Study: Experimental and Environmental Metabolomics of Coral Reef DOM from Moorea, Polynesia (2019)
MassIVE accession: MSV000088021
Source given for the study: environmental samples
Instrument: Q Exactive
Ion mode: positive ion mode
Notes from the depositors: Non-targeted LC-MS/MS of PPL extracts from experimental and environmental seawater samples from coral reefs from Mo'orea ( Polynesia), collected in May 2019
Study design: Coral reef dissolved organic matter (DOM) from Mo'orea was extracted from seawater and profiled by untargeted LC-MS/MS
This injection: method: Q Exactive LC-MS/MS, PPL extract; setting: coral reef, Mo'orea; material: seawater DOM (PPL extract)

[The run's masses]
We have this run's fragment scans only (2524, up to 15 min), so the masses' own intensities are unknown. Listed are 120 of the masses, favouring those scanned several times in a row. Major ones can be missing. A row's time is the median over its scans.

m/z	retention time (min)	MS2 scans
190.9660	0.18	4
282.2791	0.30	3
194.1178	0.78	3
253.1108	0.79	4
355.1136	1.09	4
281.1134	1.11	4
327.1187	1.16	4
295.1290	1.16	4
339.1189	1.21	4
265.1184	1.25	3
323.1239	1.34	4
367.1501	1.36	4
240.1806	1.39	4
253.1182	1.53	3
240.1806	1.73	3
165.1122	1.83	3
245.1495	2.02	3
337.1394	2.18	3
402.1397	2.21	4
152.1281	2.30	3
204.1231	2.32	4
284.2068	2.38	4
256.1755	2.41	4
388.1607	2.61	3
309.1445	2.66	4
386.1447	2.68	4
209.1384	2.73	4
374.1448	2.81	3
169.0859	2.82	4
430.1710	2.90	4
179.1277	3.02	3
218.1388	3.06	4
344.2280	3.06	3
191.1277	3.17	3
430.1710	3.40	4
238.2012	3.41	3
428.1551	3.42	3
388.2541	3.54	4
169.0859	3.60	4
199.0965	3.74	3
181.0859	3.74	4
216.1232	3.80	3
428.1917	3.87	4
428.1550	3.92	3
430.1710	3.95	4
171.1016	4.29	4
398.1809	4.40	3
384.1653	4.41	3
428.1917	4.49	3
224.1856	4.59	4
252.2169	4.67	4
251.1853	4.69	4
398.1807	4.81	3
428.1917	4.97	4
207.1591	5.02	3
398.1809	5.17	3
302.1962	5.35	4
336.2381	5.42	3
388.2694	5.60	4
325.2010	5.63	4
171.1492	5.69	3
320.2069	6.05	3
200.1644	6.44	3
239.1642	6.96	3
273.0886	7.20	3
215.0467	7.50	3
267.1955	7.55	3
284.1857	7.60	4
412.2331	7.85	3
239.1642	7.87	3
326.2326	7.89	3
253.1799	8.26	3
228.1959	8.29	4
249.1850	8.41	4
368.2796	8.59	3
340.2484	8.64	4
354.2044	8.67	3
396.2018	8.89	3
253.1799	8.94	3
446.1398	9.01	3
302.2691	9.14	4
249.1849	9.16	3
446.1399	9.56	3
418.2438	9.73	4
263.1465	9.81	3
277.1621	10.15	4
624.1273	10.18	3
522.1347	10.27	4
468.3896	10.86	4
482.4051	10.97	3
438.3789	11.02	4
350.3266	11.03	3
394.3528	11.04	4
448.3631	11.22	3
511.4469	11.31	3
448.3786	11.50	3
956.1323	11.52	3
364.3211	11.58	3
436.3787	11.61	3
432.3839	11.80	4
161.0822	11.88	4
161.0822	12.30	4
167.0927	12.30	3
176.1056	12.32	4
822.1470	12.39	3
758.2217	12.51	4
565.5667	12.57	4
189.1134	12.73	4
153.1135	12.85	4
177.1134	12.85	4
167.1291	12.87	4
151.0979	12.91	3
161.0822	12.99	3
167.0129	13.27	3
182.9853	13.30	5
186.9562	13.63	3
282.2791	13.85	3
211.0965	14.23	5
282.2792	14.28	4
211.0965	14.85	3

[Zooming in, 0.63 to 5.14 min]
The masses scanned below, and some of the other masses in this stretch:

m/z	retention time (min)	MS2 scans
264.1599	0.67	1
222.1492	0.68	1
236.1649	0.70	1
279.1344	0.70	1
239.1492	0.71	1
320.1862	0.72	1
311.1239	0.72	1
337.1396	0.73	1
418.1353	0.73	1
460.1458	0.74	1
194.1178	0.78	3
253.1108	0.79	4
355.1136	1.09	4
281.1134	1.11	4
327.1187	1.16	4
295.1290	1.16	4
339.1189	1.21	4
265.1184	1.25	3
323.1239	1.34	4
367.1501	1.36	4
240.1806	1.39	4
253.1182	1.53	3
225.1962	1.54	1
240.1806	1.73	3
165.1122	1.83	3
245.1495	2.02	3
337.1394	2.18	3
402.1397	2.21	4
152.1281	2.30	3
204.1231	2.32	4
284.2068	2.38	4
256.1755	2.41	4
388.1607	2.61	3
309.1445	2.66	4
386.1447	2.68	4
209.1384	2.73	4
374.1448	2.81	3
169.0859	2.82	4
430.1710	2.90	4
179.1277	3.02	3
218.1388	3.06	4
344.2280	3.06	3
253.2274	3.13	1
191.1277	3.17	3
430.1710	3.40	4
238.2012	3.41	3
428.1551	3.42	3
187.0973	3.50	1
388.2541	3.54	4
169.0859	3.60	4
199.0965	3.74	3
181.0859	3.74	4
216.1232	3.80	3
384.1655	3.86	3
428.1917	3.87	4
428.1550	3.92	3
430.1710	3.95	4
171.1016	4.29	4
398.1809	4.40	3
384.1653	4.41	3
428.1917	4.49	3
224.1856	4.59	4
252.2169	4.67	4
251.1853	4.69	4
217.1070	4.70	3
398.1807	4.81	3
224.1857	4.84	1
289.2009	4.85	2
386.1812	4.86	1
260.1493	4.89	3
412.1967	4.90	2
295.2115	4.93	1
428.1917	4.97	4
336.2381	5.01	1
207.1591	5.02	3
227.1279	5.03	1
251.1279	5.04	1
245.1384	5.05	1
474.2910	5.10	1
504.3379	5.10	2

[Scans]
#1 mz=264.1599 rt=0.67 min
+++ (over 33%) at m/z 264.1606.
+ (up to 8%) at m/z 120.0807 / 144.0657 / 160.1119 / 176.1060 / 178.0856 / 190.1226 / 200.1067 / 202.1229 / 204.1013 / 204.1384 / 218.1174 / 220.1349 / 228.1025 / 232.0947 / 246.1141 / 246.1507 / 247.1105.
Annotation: The ion is C15H22NO3+.

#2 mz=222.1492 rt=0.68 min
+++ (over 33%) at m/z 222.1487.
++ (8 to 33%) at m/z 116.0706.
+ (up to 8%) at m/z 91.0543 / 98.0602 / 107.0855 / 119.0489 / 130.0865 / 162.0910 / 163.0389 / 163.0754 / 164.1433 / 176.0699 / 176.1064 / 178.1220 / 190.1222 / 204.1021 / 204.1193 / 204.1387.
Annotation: Ion formula probably C13H20NO2+.
Fragment ions: 91.0543: C7H7+; 98.0602: C5H8NO+; 107.0855: C8H11+; 116.0706: C5H10NO2+; 119.0489: C8H7O+; 130.0865: C6H12NO2+; 162.0910: C10H12NO+; 163.0754: C10H11O2+; 164.1433: C11H18N+; 176.1064: C11H14NO+; 178.1220: C11H16NO+; 190.1222: C12H16NO+; 204.1387: C13H18NO+; 222.1487: C13H20NO2+ (precursor)

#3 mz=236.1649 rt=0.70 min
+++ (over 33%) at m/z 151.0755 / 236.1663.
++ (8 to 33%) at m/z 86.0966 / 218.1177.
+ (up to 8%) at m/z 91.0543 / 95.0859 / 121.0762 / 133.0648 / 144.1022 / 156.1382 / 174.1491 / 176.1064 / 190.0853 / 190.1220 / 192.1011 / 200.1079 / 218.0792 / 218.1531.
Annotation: Candidate ion formulas, none certain: C14H22NO2+, score 0.88. The first would be C14H21NO2 as [M+H]+. If C14H22NO2+: assigned ions: 218.1531 C14H20NO+, 192.1011 C11H14NO2+, 190.1220 C12H16NO+, 176.1064 C11H14NO+, 156.1382 C9H18NO+, 151.0755 C9H11O2+, 144.1022 C7H14NO2+, 133.0648 C9H9O+, 95.0859 C7H11+, 91.0543 C7H7+, 86.0966 C5H12N+. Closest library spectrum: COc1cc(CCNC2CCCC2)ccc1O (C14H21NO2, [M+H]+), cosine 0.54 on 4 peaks; too weak to name it.

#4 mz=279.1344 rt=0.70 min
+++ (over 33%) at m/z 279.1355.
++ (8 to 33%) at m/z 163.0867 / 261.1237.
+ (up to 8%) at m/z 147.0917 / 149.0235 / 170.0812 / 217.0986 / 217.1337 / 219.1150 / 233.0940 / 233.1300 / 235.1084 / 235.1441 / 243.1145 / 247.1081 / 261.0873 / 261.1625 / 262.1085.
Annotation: C14H19N2O4+; most likely C14H18N2O4 as [M+H]+. No structure assigned.
Fragment ions: 147.0917: C9H11N2+; 149.0235: C8H5O3+; 163.0867: C9H11N2O+; 170.0812: C8H12NO3+; 217.1337: C13H17N2O+; 235.1084: C12H15N2O3+; 235.1441: C13H19N2O2+; 247.1081: C13H15N2O3+; 261.1237: C14H17N2O3+; 262.1085: C14H16NO4+; 279.1355: C14H19N2O4+ (precursor)

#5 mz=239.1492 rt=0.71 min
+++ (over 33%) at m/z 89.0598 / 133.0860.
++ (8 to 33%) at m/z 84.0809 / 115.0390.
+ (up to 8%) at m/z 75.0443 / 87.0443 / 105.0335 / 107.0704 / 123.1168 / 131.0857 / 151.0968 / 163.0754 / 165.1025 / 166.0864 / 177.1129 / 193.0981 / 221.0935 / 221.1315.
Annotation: By mass alone: 133.0860 C6H13O3+, 89.0598 C4H9O2+, 84.0809 C5H10N+. Commonly read as 133.0860 (polyethylene glycol unit), 89.0598 (polyethylene glycol unit), 84.0809 (lysine or pipecolate immonium), though other structures fit. Formula: undetermined. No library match.

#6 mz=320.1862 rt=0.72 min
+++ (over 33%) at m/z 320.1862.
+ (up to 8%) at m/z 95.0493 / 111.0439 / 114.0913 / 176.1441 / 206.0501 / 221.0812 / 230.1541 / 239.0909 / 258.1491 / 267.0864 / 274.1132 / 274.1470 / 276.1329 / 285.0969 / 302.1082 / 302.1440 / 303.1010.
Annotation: Ion formula probably C18H26NO4+. This scan alone may not settle the call.

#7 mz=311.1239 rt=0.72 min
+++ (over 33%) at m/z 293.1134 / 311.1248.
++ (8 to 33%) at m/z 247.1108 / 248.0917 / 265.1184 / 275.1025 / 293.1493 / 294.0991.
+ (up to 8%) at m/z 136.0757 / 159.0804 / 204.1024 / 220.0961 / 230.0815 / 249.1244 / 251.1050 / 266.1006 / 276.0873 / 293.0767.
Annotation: C14H19N2O6+; most likely C14H18N2O6 as [M+H]+. No structure assigned.
Fragment ions: 136.0757: C8H10NO+; 159.0804: C11H11O+; 204.1024: C12H14NO2+; 220.0961: C12H14NO3+; 230.0815: C13H12NO3+; 248.0917: C13H14NO4+; 249.1244: C13H17N2O3+; 265.1184: C13H17N2O4+; 275.1025: C14H15N2O4+; 276.0873: C14H14NO5+; 293.1134: C14H17N2O5+; 311.1248: C14H19N2O6+ (precursor)

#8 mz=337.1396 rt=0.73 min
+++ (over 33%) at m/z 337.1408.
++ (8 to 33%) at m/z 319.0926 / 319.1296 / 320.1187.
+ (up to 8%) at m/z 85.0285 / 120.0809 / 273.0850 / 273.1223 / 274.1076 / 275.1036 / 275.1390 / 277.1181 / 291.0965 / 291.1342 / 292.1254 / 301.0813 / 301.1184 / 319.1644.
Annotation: C16H21N2O6+; most likely C16H20N2O6 as [M+H]+. No structure assigned.
Fragment ions: 85.0285: C4H5O2+; 120.0809: C8H10N+; 274.1076: C15H16NO4+; 275.1036: C14H15N2O4+; 275.1390: C15H19N2O3+; 277.1181: C14H17N2O4+; 291.1342: C15H19N2O4+; 301.1184: C16H17N2O4+; 319.1296: C16H19N2O5+; 337.1408: C16H21N2O6+ (precursor)

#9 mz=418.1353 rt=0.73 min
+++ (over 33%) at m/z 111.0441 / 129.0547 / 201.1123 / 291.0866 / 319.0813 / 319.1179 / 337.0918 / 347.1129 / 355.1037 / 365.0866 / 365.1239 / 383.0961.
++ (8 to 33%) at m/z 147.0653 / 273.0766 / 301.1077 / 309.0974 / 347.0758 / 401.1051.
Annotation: C17H24NO11+; most likely C17H20O11 as [M+NH4]+. No structure assigned.
Fragment ions: 111.0441: C6H7O2+; 129.0547: C6H9O3+; 147.0653: C6H11O4+; 201.1123: C10H17O4+; 273.0766: C15H13O5+; 291.0866: C15H15O6+; 309.0974: C15H17O7+; 319.0813: C16H15O7+; 337.0918: C16H17O8+; 347.0758: C17H15O8+; 365.0866: C17H17O9+

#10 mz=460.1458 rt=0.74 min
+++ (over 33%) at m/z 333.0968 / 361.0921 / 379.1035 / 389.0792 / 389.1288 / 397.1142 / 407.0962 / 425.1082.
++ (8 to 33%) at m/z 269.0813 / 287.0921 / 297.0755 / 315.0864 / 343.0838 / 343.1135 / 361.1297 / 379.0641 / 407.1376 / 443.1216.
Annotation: Mass differences fit H2O + NH3 to 425.1082. Formula: undetermined. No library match.

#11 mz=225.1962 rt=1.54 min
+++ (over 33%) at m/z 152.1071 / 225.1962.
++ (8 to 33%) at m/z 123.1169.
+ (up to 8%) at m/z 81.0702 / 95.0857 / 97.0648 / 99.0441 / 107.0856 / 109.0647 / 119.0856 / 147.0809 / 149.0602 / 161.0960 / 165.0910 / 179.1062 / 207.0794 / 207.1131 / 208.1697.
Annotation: C13H25N2O+; most likely C13H24N2O as [M+H]+. No structure assigned.
Fragment ions: 81.0702: C6H9+; 95.0857: C7H11+; 97.0648: C6H9O+; 107.0856: C8H11+; 109.0647: C7H9O+; 119.0856: C9H11+; 123.1169: C9H15+; 152.1071: C9H14NO+; 208.1697: C13H22NO+; 225.1962: C13H25N2O+ (precursor)

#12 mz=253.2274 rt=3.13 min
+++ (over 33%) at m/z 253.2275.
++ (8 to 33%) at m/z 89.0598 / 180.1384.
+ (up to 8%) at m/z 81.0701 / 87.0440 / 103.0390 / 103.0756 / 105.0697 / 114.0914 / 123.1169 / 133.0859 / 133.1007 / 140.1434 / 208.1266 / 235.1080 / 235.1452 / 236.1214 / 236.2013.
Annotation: Mass differences fit NH3 to 236.2013. By mass alone: 140.1434 C9H18N+, 123.1169 C9H15+, 114.0914 C6H12NO+, 81.0701 C6H9+. Formula: undetermined. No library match.

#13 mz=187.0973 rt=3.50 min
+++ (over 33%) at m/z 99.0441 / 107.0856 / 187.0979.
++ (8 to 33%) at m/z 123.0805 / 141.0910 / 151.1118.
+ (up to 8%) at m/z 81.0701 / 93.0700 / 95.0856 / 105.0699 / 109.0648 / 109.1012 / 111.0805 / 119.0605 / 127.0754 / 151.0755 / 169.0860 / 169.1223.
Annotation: Mass differences fit CH2O2 to 141.0910, CH2O2 + H2O to 123.0805. By mass alone: 169.0860 C9H13O3+, 141.0910 C8H13O2+, 123.0805 C8H11O+, 119.0605 C7H7N2+, 109.1012 C8H13+, 109.0648 C7H9O+, 107.0856 C8H11+, 99.0441 C5H7O2+, 95.0856 C7H11+, 81.0701 C6H9+. Formula: undetermined. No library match.

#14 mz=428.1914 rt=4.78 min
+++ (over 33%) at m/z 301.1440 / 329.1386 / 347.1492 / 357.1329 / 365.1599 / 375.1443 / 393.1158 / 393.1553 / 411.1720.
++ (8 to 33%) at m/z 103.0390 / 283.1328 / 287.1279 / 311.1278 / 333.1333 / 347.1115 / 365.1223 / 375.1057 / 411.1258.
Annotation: C20H30NO9+; most likely C20H26O9 as [M+NH4]+. No structure assigned.
Fragment ions: 103.0390: C4H7O3+; 283.1328: C18H19O3+; 287.1279: C17H19O4+; 301.1440: C18H21O4+; 311.1278: C19H19O4+; 329.1386: C19H21O5+; 333.1333: C18H21O6+; 347.1492: C19H23O6+; 357.1329: C20H21O6+; 365.1223: C18H21O8+; 365.1599: C19H25O7+; 375.1443: C20H23O7+; 393.1553: C20H25O8+

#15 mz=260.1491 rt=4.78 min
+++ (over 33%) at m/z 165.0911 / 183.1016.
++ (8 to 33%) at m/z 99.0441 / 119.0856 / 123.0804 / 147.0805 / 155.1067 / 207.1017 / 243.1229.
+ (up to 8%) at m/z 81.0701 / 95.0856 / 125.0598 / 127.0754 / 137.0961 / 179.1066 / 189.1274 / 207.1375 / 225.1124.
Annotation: The ion is C12H22NO5+.
Fragment ions: 81.0701: C6H9+; 95.0856: C7H11+; 99.0441: C5H7O2+; 119.0856: C9H11+; 123.0804: C8H11O+; 125.0598: C7H9O2+; 127.0754: C7H11O2+; 137.0961: C9H13O+; 147.0805: C10H11O+; 155.1067: C9H15O2+; 165.0911: C10H13O2+; 179.1066: C11H15O2+; 183.1016: C10H15O3+; 207.1017: C12H15O3+; 225.1124: C12H17O4+; 243.1229: C12H19O5+

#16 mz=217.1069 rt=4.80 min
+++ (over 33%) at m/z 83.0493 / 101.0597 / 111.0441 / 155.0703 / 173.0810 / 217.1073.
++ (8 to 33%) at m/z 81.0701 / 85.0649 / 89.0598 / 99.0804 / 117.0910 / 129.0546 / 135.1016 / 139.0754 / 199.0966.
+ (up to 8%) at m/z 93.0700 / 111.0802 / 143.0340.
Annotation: The ion is C10H17O5+.
Fragment ions: 81.0701: C6H9+; 83.0493: C5H7O+; 85.0649: C5H9O+; 89.0598: C4H9O2+; 93.0700: C7H9+; 99.0804: C6H11O+; 101.0597: C5H9O2+; 111.0441: C6H7O2+; 111.0802: C7H11O+; 117.0910: C6H13O2+; 129.0546: C6H9O3+; 135.1016: C6H15O3+; 139.0754: C8H11O2+; 143.0340: C6H7O4+; 155.0703: C8H11O3+; 173.0810: C8H13O4+; 199.0966: C10H15O4+; 217.1073: C10H17O5+ (precursor)

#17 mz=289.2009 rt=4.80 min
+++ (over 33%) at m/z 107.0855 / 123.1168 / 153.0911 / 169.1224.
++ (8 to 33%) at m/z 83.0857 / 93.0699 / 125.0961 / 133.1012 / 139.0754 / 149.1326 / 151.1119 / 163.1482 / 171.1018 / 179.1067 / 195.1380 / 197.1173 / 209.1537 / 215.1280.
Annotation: C15H29O5+; most likely C15H28O5 as [M+H]+. No structure assigned.
Fragment ions: 83.0857: C6H11+; 93.0699: C7H9+; 107.0855: C8H11+; 123.1168: C9H15+; 125.0961: C8H13O+; 133.1012: C10H13+; 139.0754: C8H11O2+; 149.1326: C11H17+; 151.1119: C10H15O+; 153.0911: C9H13O2+; 163.1482: C12H19+; 169.1224: C10H17O2+; 171.1018: C9H15O3+; 195.1380: C12H19O2+; 209.1537: C13H21O2+; 215.1280: C11H19O4+

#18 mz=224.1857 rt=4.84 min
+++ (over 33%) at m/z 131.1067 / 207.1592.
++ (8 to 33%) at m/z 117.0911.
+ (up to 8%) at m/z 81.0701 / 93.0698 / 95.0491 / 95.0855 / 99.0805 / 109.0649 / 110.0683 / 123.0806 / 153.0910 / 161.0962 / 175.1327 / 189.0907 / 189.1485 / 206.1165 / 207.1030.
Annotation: C10H26NO4+; most likely C10H22O4 as [M+NH4]+. No structure assigned. Class: Organooxygen compounds.
Structure candidates for C10H22O4 [M+NH4]+, most likely first: COCC(C)OCC(C)OCC(C)O (0.08); 3-[3-(3-methoxypropoxy)propoxy]propan-1-ol, COCCCOCCCOCCCO (0.07); 1-[1-(2-methoxypropoxy)propan-2-yloxy]propan-2-ol, COC(C)COCC(C)OCC(C)O (0.07); 1-[2-(2-methoxypropoxy)propoxy]propan-2-ol, COC(C)COC(C)COCC(C)O (0.03); not listed (0.75)
Fragment ions: 117.0911: C6H13O2+; 131.1067: C7H15O2+; 207.1592: C10H23O4+

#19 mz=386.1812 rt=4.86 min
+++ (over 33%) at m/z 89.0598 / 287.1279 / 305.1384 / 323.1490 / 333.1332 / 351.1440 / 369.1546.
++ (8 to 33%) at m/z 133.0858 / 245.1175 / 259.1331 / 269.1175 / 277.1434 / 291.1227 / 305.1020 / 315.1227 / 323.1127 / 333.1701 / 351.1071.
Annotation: C18H28NO8+; most likely C18H24O8 as [M+NH4]+. No structure assigned.
Fragment ions: 89.0598: C4H9O2+; 133.0858: C6H13O3+; 245.1175: C15H17O3+; 259.1331: C16H19O3+; 269.1175: C17H17O3+; 277.1434: C16H21O4+; 287.1279: C17H19O4+; 291.1227: C16H19O5+; 305.1020: C16H17O6+; 305.1384: C17H21O5+; 315.1227: C18H19O5+; 323.1127: C16H19O7+; 323.1490: C17H23O6+; 333.1332: C18H21O6+; 351.1440: C18H23O7+; 369.1546: C18H25O8+

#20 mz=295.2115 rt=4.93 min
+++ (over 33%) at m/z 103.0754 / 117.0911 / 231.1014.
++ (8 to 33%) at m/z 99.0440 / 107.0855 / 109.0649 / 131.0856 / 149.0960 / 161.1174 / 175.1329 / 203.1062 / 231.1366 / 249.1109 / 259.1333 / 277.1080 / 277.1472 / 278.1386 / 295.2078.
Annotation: C14H31O6+; most likely C14H30O6 as [M+H]+. No structure assigned.
Fragment ions: 99.0440: C5H7O2+; 103.0754: C5H11O2+; 107.0855: C8H11+; 109.0649: C7H9O+; 117.0911: C6H13O2+; 131.0856: C10H11+; 149.0960: C10H13O+; 161.1174: C8H17O3+; 175.1329: C9H19O3+

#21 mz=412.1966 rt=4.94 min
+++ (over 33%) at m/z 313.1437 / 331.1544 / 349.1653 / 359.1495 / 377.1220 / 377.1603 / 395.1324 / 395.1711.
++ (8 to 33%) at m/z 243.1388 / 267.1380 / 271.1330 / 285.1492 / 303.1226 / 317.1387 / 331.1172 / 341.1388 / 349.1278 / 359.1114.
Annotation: C20H30NO8+; most likely C20H26O8 as [M+NH4]+. No structure assigned.
Fragment ions: 243.1388: C16H19O2+; 267.1380: C18H19O2+; 271.1330: C17H19O3+; 285.1492: C18H21O3+; 303.1226: C17H19O5+; 313.1437: C19H21O4+; 317.1387: C18H21O5+; 331.1172: C18H19O6+; 331.1544: C19H23O5+; 341.1388: C20H21O5+; 349.1278: C18H21O7+; 349.1653: C19H25O6+; 359.1495: C20H23O6+; 377.1603: C20H25O7+; 395.1711: C20H27O8+

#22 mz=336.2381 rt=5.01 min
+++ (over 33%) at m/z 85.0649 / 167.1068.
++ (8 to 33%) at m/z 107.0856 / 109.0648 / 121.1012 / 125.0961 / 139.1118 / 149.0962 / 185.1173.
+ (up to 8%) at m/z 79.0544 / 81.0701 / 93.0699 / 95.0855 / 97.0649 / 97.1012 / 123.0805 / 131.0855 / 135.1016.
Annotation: C16H34NO6+; most likely C16H30O6 as [M+NH4]+. No structure assigned.
Fragment ions: 81.0701: C6H9+; 85.0649: C5H9O+; 95.0855: C7H11+; 107.0856: C8H11+; 109.0648: C7H9O+; 121.1012: C9H13+; 123.0805: C8H11O+; 125.0961: C8H13O+; 131.0855: C10H11+; 135.1016: C6H15O3+; 139.1118: C9H15O+; 149.0962: C10H13O+; 167.1068: C10H15O2+

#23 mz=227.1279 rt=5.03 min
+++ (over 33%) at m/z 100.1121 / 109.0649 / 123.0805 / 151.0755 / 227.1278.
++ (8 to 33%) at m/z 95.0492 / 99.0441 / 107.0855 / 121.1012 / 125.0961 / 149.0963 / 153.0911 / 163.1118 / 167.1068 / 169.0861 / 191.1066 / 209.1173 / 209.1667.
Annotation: The ion is C12H19O4+.
Fragment ions: 95.0492: C6H7O+; 99.0441: C5H7O2+; 107.0855: C8H11+; 109.0649: C7H9O+; 121.1012: C9H13+; 123.0805: C8H11O+; 125.0961: C8H13O+; 149.0963: C10H13O+; 151.0755: C9H11O2+; 153.0911: C9H13O2+; 163.1118: C11H15O+; 167.1068: C10H15O2+; 169.0861: C9H13O3+; 191.1066: C12H15O2+; 209.1173: C12H17O3+; 227.1278: C12H19O4+ (precursor)

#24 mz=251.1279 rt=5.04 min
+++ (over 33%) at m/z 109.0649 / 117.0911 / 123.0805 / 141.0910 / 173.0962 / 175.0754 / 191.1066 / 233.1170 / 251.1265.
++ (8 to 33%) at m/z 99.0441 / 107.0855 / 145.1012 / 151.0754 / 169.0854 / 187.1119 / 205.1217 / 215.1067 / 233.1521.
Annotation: The ion is C14H19O4+.
Fragment ions: 99.0441: C5H7O2+; 107.0855: C8H11+; 109.0649: C7H9O+; 117.0911: C6H13O2+; 123.0805: C8H11O+; 141.0910: C8H13O2+; 145.1012: C11H13+; 151.0754: C9H11O2+; 169.0854: C9H13O3+; 173.0962: C12H13O+; 175.0754: C11H11O2+; 187.1119: C13H15O+; 191.1066: C12H15O2+; 205.1217: C13H17O2+; 215.1067: C14H15O2+; 233.1170: C14H17O3+; 251.1265: C14H19O4+ (precursor)

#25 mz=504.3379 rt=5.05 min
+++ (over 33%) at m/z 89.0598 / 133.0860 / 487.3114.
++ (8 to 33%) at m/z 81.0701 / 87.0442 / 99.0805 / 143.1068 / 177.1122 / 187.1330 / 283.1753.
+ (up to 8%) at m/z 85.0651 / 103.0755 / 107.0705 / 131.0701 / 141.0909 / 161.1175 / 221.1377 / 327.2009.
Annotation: C22H50NO11+; most likely C22H46O11 as [M+NH4]+. No structure assigned. Class: Organooxygen compounds.
Fragment ions: 81.0701: C6H9+; 87.0442: C4H7O2+; 89.0598: C4H9O2+; 99.0805: C6H11O+; 103.0755: C5H11O2+; 133.0860: C6H13O3+; 143.1068: C8H15O2+; 177.1122: C8H17O4+; 187.1330: C10H19O3+; 283.1753: C12H27O7+; 327.2009: C14H31O8+; 487.3114: C22H47O11+

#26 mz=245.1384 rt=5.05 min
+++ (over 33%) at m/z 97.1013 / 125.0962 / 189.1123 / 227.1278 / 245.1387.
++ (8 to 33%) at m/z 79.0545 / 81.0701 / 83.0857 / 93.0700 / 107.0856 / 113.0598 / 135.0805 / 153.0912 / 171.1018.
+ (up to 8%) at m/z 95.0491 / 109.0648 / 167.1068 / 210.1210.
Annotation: The ion is C12H21O5+.
Fragment ions: 79.0545: C6H7+; 81.0701: C6H9+; 83.0857: C6H11+; 93.0700: C7H9+; 95.0491: C6H7O+; 97.1013: C7H13+; 107.0856: C8H11+; 109.0648: C7H9O+; 113.0598: C6H9O2+; 125.0962: C8H13O+; 135.0805: C9H11O+; 153.0912: C9H13O2+; 167.1068: C10H15O2+; 171.1018: C9H15O3+; 189.1123: C9H17O4+; 227.1278: C12H19O4+; 245.1387: C12H21O5+ (precursor)

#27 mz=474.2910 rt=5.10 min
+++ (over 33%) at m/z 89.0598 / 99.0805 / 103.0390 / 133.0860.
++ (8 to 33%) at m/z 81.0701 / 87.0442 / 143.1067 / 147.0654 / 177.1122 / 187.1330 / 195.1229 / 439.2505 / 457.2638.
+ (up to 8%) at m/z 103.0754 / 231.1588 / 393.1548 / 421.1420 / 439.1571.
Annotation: C20H44NO11+; most likely C20H40O11 as [M+NH4]+. No structure assigned.
Fragment ions: 81.0701: C6H9+; 87.0442: C4H7O2+; 89.0598: C4H9O2+; 99.0805: C6H11O+; 103.0390: C4H7O3+; 103.0754: C5H11O2+; 133.0860: C6H13O3+; 143.1067: C8H15O2+; 147.0654: C6H11O4+; 177.1122: C8H17O4+; 187.1330: C10H19O3+; 195.1229: C8H19O5+; 231.1588: C12H23O4+; 457.2638: C20H41O11+

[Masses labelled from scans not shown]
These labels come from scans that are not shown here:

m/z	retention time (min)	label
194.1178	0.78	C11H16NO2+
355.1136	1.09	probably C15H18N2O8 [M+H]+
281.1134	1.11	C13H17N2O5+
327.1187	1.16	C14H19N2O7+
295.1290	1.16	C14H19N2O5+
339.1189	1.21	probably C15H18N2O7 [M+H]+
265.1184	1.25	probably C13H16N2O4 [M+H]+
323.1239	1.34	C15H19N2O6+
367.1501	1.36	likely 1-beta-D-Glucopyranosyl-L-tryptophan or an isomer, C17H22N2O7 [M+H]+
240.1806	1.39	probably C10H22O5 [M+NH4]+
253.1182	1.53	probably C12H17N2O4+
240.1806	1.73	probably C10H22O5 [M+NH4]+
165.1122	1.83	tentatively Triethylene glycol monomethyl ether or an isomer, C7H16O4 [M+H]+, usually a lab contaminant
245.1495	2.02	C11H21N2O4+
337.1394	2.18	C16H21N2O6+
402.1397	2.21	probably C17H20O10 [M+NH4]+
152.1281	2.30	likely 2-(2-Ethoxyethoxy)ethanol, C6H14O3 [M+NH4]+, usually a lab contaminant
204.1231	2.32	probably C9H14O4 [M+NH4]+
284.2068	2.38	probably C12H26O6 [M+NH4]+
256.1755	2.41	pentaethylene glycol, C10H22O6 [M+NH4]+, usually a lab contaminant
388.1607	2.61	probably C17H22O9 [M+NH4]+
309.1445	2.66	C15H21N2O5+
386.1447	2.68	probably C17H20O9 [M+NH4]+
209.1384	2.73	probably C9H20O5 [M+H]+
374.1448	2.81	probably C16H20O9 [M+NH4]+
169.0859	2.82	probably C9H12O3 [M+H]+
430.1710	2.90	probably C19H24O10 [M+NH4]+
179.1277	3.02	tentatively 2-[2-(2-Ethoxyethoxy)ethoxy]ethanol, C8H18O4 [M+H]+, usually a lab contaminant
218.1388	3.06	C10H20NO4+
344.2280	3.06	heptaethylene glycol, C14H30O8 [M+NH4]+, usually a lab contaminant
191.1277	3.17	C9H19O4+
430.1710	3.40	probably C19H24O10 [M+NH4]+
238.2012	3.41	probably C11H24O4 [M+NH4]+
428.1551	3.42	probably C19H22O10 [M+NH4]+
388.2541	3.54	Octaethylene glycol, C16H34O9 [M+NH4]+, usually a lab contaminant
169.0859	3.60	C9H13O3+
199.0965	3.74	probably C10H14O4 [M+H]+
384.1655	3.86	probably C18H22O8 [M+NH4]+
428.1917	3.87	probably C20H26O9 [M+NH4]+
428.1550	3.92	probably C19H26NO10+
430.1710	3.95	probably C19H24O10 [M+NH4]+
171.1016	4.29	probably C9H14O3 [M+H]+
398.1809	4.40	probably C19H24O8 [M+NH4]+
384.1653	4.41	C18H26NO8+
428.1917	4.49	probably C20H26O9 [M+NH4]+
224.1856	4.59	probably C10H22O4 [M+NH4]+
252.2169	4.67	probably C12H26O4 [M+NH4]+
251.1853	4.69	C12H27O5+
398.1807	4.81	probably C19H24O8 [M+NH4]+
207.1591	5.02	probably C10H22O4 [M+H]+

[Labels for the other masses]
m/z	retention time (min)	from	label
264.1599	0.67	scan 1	probably C15H22NO3+
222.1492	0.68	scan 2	tentatively C13H20NO2+
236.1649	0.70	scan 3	unknown
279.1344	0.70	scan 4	probably C14H18N2O4 [M+H]+
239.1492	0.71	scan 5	unknown
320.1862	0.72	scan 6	tentatively C18H26NO4+
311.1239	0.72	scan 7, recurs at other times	probably C14H18N2O6 [M+H]+ (perhaps background, or a peak's tail)
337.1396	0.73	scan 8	probably C16H20N2O6 [M+H]+
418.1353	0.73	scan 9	probably C17H20O11 [M+NH4]+
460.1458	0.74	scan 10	unknown
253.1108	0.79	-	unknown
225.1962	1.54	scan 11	probably C13H24N2O [M+H]+
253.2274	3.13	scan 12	unknown
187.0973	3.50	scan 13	unknown
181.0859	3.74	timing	probably [M+H-H2O]+ of the molecule that gives 199.0965 (C10H14O4)
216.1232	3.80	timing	probably [M+NH4]+ of the molecule that gives 199.0965 (C10H14O4)
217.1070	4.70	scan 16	C10H17O5+
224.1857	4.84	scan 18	probably C10H22O4 [M+NH4]+
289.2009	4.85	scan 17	probably C15H28O5 [M+H]+
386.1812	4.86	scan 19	probably C18H24O8 [M+NH4]+
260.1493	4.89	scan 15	C12H22NO5+
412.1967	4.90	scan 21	probably C20H26O8 [M+NH4]+
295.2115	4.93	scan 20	probably C14H30O6 [M+H]+
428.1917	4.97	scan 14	probably C20H26O9 [M+NH4]+
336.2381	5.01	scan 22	probably C16H30O6 [M+NH4]+
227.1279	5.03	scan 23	C12H19O4+
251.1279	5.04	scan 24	C14H19O4+
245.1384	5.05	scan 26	C12H21O5+
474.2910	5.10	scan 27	probably C20H40O11 [M+NH4]+
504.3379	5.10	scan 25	probably C22H46O11 [M+NH4]+, in a PEG-type series, so probably a contaminant

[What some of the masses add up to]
- At 3.74 min, 3 masses probably come from one molecule, C10H14O4: 199.0965 [M+H]+, 216.1232 [M+NH4]+ and 181.0859 [M+H-H2O]+.